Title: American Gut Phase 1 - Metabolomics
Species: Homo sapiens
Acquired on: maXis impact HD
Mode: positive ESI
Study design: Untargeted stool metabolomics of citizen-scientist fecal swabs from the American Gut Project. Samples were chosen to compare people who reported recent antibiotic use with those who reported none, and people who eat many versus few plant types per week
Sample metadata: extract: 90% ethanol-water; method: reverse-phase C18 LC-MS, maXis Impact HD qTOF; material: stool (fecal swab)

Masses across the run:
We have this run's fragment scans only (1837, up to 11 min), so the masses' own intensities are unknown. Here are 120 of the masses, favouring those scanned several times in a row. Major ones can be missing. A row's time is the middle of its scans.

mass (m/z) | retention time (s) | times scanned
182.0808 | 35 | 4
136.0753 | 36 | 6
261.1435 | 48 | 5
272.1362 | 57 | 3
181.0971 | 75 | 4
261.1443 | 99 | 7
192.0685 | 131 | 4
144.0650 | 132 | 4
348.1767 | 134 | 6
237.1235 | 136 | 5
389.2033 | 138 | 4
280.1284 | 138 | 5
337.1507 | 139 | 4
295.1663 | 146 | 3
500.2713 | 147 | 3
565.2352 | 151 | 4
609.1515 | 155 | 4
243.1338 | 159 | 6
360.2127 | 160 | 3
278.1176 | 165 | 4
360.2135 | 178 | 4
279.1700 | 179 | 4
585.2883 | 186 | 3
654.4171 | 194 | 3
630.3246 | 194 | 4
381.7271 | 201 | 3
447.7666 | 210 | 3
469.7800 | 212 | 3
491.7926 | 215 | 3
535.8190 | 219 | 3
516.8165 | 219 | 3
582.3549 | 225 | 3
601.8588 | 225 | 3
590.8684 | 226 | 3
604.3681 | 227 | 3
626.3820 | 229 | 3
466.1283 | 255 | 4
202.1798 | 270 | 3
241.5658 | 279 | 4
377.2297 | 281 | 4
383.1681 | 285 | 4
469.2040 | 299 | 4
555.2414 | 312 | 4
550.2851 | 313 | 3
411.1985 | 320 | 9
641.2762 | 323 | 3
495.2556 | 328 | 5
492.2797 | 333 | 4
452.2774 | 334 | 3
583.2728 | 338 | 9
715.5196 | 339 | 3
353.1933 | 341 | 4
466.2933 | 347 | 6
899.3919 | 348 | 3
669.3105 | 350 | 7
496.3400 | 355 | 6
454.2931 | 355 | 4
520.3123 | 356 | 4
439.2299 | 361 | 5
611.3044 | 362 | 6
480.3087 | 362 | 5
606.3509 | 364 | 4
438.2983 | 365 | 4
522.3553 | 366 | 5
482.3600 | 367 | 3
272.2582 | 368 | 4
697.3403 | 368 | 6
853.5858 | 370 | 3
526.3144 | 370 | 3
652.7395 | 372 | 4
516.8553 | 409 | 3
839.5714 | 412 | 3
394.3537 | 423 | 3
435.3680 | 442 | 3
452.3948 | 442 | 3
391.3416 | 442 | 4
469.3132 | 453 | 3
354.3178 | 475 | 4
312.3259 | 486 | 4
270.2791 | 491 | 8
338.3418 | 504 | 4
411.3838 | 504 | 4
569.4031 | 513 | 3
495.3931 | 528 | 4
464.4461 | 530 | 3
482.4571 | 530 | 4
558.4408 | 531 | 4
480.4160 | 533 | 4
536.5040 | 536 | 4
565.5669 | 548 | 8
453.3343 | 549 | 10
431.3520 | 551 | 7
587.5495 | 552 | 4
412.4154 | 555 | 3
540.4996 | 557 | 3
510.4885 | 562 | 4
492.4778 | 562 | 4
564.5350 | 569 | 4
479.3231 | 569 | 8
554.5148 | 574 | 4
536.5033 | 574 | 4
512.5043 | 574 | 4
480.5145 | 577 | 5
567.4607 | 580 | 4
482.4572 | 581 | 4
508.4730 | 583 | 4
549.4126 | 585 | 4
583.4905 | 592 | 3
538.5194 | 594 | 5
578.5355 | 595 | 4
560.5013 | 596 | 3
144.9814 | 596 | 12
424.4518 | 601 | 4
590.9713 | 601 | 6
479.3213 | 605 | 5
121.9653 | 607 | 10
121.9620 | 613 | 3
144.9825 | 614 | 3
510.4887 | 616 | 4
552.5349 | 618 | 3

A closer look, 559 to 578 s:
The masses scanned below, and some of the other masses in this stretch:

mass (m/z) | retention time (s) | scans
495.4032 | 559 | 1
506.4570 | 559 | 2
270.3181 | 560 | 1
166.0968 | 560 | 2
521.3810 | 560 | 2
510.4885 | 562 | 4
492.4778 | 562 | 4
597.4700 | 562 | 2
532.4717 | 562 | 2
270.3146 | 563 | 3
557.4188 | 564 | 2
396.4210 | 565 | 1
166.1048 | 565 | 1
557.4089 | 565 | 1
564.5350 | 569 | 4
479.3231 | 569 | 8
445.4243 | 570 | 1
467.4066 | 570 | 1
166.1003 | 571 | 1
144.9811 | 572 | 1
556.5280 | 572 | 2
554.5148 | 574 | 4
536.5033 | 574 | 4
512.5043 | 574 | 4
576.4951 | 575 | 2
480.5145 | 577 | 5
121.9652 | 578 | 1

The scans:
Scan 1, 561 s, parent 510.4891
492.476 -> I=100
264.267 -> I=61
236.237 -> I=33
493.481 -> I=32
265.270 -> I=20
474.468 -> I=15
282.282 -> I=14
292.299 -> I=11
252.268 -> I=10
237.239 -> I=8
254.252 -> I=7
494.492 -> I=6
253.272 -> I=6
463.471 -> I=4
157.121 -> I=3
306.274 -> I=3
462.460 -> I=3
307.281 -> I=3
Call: A weak lead: Cer 32:1;O2, C32H63NO3, [M+H]+.
Assigned peaks:
  m/z 492.476 C32H62NO2+ (loss of H2O)
  m/z 474.468 C32H60NO+ (loss of 2 H2O)
  m/z 292.299 C20H38N+
  m/z 264.267 C18H34N+
  m/z 252.268 C17H34N+
  m/z 236.237 C16H30N+

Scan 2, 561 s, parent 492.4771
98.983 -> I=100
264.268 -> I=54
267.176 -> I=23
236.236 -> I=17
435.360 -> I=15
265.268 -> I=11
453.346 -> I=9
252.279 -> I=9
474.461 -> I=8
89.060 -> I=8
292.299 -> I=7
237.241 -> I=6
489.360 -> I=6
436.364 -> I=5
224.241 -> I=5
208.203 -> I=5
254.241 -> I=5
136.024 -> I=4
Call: Elutes with scan 1, and together they fit one molecule, C32H63NO3, as [M+H]+ there and [M+H-H2O]+ here. The ion is then C32H62NO2+.

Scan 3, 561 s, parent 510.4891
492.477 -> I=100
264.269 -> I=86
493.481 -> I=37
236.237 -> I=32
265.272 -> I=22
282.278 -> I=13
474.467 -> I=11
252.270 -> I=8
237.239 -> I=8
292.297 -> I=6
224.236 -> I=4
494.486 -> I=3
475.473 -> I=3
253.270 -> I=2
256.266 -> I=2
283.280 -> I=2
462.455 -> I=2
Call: ceramide; Cer 32:1;O2; C32H63NO3; [M+H]+.
Assigned peaks:
  m/z 492.477 C32H62NO2+ (loss of H2O)
  m/z 474.467 C32H60NO+ (loss of 2 H2O)
  m/z 282.278 C18H36NO+
  m/z 264.269 C18H34N+
  m/z 236.237 C16H30N+

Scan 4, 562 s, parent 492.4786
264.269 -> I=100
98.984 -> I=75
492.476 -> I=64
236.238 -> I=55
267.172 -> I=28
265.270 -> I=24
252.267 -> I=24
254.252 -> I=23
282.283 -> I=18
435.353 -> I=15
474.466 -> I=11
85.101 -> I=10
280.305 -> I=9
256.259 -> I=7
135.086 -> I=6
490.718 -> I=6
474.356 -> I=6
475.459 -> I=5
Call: Elutes with scan 3, and together they fit one molecule, C32H63NO3, as [M+H]+ there and [M+H-H2O]+ here. The ion is then C32H62NO2+.
Assigned peaks:
  m/z 492.476 C32H62NO2+ precursor
  m/z 474.466 C32H60NO+ (loss of H2O)
  m/z 264.269 C18H34N+
  m/z 252.267 C17H34N+
  m/z 236.238 C16H30N+
  m/z 85.101 C6H13+

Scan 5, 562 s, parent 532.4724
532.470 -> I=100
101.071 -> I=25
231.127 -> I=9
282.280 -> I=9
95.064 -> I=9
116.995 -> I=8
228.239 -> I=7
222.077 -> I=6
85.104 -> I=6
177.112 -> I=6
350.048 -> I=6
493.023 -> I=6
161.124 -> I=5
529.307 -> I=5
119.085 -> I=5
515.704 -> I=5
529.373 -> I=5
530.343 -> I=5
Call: Elutes with scan 3, and together they fit one molecule, C32H63NO3, as [M+H]+ there and [M+Na]+ here. Going by this scan only: Small ions: 119.085 C9H11+, 101.071 C4H9N2O+. No formula scored well. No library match.

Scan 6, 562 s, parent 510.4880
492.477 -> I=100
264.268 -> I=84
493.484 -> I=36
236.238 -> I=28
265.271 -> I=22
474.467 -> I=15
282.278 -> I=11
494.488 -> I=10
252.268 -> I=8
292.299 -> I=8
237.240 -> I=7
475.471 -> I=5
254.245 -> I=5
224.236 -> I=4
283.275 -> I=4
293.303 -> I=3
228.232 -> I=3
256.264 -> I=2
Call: Fragments are those of a ceramide. Mass fits Cer 32:1;O2, C32H63NO3, as [M+H]+.
Assigned peaks:
  m/z 492.477 C32H62NO2+ (loss of H2O)
  m/z 474.467 C32H60NO+ (loss of 2 H2O)
  m/z 292.299 C20H38N+
  m/z 282.278 C18H36NO+
  m/z 264.268 C18H34N+
  m/z 252.268 C17H34N+
  m/z 224.236 C15H30N+

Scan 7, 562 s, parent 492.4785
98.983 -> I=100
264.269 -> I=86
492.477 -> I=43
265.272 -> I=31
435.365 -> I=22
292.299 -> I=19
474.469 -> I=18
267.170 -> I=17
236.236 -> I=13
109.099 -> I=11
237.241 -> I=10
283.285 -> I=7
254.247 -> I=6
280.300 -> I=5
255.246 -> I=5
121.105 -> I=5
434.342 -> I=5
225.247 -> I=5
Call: Elutes with scan 3, and the two masses fit one molecule, C32H63NO3, as [M+H]+ there and [M+H-H2O]+ here. So this ion is probably C32H62NO2+.

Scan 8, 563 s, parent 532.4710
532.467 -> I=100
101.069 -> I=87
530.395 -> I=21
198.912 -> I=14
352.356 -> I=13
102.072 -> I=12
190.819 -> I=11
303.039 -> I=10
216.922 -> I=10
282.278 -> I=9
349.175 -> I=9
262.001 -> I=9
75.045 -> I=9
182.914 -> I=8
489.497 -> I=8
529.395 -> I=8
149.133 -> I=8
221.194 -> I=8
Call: Appears at about the same time as scan 3, and the two masses fit one molecule, C32H63NO3, as [M+H]+ there and [M+Na]+ here. Going by this scan only: Tentative composition C34H62NO3+. A better scan would help confirm this.

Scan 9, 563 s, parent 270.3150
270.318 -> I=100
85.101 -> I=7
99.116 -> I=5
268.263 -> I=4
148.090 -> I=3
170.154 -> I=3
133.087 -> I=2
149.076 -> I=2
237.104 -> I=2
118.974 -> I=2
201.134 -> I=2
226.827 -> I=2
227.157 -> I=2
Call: Small ions: 99.116 C7H15+, 85.101 C6H13+. No formula scored well. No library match.

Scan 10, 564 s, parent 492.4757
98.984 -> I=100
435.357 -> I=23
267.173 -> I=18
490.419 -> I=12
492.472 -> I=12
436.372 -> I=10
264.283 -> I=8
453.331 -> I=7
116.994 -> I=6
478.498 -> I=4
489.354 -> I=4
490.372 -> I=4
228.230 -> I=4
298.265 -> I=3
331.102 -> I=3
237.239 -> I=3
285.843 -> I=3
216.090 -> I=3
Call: Comes out with scan 3, and together they fit one molecule, C32H63NO3, as [M+H]+ there and [M+H-H2O]+ here. So this ion is probably C32H62NO2+.

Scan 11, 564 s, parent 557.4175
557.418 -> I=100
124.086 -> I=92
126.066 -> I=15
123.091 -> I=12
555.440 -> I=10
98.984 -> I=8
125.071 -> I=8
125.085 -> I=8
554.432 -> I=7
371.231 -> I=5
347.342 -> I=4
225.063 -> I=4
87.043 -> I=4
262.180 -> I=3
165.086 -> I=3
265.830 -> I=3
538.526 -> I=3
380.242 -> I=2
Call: Small ions: 125.071 C6H9N2O+, 123.091 C7H11N2+. No formula scored well. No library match.

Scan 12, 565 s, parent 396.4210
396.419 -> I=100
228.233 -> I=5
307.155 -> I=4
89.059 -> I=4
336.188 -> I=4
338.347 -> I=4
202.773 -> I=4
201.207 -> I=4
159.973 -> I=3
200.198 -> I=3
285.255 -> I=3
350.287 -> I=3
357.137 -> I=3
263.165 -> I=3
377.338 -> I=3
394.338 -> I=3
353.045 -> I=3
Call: Tentative composition C26H54NO+. A better scan would help confirm this.

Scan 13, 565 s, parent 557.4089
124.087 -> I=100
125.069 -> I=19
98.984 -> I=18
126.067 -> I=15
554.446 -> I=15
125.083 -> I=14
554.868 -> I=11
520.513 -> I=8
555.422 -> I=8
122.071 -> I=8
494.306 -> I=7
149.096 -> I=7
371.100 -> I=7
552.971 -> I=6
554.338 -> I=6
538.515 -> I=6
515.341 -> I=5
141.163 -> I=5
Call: Small ions: 149.096 C10H13O+, 141.163 C10H21+. No formula scored well. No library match.

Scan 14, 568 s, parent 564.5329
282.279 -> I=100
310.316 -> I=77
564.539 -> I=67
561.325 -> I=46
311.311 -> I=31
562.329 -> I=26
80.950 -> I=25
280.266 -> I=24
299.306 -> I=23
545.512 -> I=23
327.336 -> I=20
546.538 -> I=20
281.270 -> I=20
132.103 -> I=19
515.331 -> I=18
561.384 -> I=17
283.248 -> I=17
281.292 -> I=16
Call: Composition C36H70NO3+; not identified further. A better scan would help confirm this.

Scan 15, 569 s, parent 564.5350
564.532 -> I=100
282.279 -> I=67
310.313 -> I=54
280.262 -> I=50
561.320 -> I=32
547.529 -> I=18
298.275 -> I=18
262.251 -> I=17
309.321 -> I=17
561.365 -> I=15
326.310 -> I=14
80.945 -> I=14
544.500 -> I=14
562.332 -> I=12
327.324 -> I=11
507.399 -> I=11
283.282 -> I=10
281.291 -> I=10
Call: Tentative composition C36H70NO3+.

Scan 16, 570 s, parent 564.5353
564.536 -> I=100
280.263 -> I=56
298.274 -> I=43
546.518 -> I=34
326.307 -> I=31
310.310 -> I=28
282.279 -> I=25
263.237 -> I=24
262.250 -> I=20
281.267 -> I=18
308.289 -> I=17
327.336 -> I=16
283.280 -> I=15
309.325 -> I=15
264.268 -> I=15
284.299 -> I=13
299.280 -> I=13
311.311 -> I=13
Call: C36H70NO3+; most likely C36H69NO3 as [M+H]+. No structure assigned.

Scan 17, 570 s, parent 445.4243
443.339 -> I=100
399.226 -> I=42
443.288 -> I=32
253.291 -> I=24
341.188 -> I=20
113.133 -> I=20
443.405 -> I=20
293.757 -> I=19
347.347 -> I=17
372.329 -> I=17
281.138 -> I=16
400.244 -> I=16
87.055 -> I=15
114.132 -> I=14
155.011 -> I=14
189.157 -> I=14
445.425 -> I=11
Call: Small ions: 113.133 C8H17+, 87.055 C3H7N2O+. No formula scored well. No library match.

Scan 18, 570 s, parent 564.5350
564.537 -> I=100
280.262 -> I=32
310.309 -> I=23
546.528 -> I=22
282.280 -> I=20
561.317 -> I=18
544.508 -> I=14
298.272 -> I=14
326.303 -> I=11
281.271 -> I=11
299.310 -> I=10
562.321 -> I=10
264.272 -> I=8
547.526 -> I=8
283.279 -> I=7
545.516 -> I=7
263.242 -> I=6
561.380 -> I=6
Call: Composition C36H70NO3+; not identified further.

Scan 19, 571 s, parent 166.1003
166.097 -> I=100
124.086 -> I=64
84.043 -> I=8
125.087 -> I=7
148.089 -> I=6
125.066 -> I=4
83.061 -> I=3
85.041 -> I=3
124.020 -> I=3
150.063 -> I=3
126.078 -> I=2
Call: C8H12N3O+; most likely C8H11N3O as [M+H]+. No structure assigned.
Assigned peaks:
  m/z 166.097 C8H12N3O+ precursor
  m/z 124.086 C6H10N3+ (loss of C2H2O)
  m/z 84.043 C4H6NO+ (loss of C4H6N2)
  m/z 83.061 C4H7N2+ (loss of C4H5NO)
Possible structures for C8H11N3O [M+H]+ (probability):
  CC(=O)Nc1ccc(C)c(N)n1 (in silico) 0.08
  N-(2,4-diaminophenyl)acetamide, CC(=O)Nc1ccc(N)cc1N 0.08
  CC(=O)Nc1nc(N)ccc1C (in silico) 0.04
  CC(=O)Nc1cc(C)cc(N)n1 (in silico) 0.04
  not listed 0.76

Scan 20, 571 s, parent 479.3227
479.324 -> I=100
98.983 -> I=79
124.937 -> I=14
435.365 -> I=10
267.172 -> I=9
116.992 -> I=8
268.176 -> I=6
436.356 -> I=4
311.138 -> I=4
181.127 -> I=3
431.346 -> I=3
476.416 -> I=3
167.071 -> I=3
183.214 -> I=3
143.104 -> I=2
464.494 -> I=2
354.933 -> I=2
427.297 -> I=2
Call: Tentative composition C28H44N2NaO3+. Another ion of the same compound would help confirm this.
Assigned peaks:
  m/z 479.324 C28H44N2NaO3+ precursor
  m/z 267.172 C17H24NaO+

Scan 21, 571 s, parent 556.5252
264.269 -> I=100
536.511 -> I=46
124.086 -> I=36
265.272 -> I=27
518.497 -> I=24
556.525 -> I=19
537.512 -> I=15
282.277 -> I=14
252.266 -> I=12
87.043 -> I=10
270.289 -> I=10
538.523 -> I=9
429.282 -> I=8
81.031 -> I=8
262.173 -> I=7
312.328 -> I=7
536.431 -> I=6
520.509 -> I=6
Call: Small ions: 124.086 C6H10N3+, 87.043 C4H7O2+. No formula scored well. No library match.

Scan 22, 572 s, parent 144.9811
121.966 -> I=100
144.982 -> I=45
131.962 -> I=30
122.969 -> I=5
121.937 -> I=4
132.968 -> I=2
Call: Reads as inorganic or metal-containing ion.

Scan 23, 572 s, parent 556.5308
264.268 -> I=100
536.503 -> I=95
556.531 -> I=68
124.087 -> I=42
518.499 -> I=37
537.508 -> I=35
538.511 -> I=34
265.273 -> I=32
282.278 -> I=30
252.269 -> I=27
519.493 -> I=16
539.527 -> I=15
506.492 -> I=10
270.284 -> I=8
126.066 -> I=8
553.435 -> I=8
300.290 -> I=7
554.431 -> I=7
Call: A weak lead: Cer 34:0;O3, C34H69NO4, [M+H]+.
Assigned peaks:
  m/z 556.531 C34H70NO4+ precursor
  m/z 506.492 C33H64NO2+
  m/z 300.290 C18H38NO2+
  m/z 282.278 C18H36NO+
  m/z 264.268 C18H34N+
  m/z 252.269 C17H34N+

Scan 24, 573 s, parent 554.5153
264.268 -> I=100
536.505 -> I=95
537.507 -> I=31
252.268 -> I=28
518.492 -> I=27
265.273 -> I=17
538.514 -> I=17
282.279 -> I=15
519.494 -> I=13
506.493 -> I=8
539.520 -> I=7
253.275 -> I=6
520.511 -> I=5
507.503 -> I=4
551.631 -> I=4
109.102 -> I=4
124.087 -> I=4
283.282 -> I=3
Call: A weak lead: Cer 34:1;O3, C34H67NO4, [M+H]+.
Assigned peaks:
  m/z 536.505 C34H66NO3+ (loss of H2O)
  m/z 518.492 C34H64NO2+ (loss of 2 H2O)
  m/z 506.493 C33H64NO2+ (loss of CH4O2)
  m/z 282.279 C18H36NO+
  m/z 264.268 C18H34N+
  m/z 252.268 C17H34N+
  m/z 109.102 C8H13+

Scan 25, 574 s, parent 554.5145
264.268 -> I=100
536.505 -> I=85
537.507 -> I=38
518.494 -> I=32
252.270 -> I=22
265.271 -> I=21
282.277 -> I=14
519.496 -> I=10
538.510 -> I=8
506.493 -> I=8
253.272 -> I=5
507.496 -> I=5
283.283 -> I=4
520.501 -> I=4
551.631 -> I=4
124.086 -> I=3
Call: A weak lead: Cer 34:1;O3, C34H67NO4, [M+H]+.
Assigned peaks:
  m/z 536.505 C34H66NO3+ (loss of H2O)
  m/z 518.494 C34H64NO2+ (loss of 2 H2O)
  m/z 506.493 C33H64NO2+ (loss of CH4O2)
  m/z 282.277 C18H36NO+
  m/z 264.268 C18H34N+

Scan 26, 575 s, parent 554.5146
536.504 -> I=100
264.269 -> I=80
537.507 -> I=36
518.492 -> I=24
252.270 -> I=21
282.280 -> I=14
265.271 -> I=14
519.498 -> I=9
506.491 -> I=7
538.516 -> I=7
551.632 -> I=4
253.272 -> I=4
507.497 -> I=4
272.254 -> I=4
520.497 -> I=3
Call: C34H67NO4, [M+H]+: Cer 34:1;O3 or an isomer (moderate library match).
Assigned peaks:
  m/z 536.504 C34H66NO3+ (loss of H2O)
  m/z 518.492 C34H64NO2+ (loss of 2 H2O)
  m/z 506.491 C33H64NO2+ (loss of CH4O2)

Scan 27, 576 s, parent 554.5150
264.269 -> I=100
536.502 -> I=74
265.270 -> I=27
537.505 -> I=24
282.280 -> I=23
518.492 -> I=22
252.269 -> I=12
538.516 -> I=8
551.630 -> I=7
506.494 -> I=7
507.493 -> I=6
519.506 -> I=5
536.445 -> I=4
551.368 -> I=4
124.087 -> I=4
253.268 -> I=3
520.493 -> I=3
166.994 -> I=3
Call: C34H68NO4+; most likely C34H67NO4 as [M+H]+. No structure assigned. Likely class: Organooxygen compounds.
Assigned peaks:
  m/z 536.502 C34H66NO3+ (loss of H2O)
  m/z 518.492 C34H64NO2+ (loss of 2 H2O)
  m/z 506.494 C33H64NO2+ (loss of CH4O2)
  m/z 282.280 C18H36NO+
  m/z 264.269 C18H34N+
  m/z 252.269 C17H34N+

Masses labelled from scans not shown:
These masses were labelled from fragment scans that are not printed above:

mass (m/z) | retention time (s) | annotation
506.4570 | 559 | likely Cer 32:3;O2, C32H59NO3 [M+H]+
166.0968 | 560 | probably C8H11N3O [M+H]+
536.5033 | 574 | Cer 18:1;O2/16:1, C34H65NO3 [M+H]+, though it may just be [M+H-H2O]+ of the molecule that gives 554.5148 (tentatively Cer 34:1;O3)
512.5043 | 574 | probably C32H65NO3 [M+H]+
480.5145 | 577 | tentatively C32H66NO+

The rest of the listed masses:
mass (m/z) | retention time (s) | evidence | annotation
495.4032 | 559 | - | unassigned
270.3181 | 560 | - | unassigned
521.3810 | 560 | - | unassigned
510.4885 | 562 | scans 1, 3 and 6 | Cer 32:1;O2, C32H63NO3 [M+H]+
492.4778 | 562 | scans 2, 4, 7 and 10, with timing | probably [M+H-H2O]+ of the molecule that gives 510.4885 (Cer 32:1;O2)
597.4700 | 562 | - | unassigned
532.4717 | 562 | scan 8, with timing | tentatively C34H62NO3+, though it may just be [M+Na]+ of the molecule that gives 510.4885 (Cer 32:1;O2)
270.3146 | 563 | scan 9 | unassigned
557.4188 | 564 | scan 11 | unassigned
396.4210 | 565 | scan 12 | tentatively C26H54NO+
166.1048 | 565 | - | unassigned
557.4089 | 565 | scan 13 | unassigned
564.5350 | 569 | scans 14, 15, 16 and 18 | probably C36H69NO3 [M+H]+
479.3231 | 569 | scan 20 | tentatively C28H44N2NaO3+
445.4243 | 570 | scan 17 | unassigned
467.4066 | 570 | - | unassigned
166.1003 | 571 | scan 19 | probably C8H11N3O [M+H]+
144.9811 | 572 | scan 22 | probably an inorganic or metal-containing ion
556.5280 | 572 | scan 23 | tentatively Cer 34:0;O3, C34H69NO4 [M+H]+
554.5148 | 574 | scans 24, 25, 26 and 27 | tentatively Cer 34:1;O3, C34H67NO4 [M+H]+
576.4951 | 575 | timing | probably [M+Na]+ of the molecule that gives 554.5148 (tentatively Cer 34:1;O3)
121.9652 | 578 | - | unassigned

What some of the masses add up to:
- At 562 s, 2 masses probably come from one molecule, Cer 32:1;O2 (C32H63NO3): 510.4885 [M+H]+ and 492.4778 [M+H-H2O]+.
- At 574 s, 2 masses probably come from one molecule, tentatively Cer 34:1;O3 (C34H67NO4): 554.5148 [M+H]+ and 576.4951 [M+Na]+.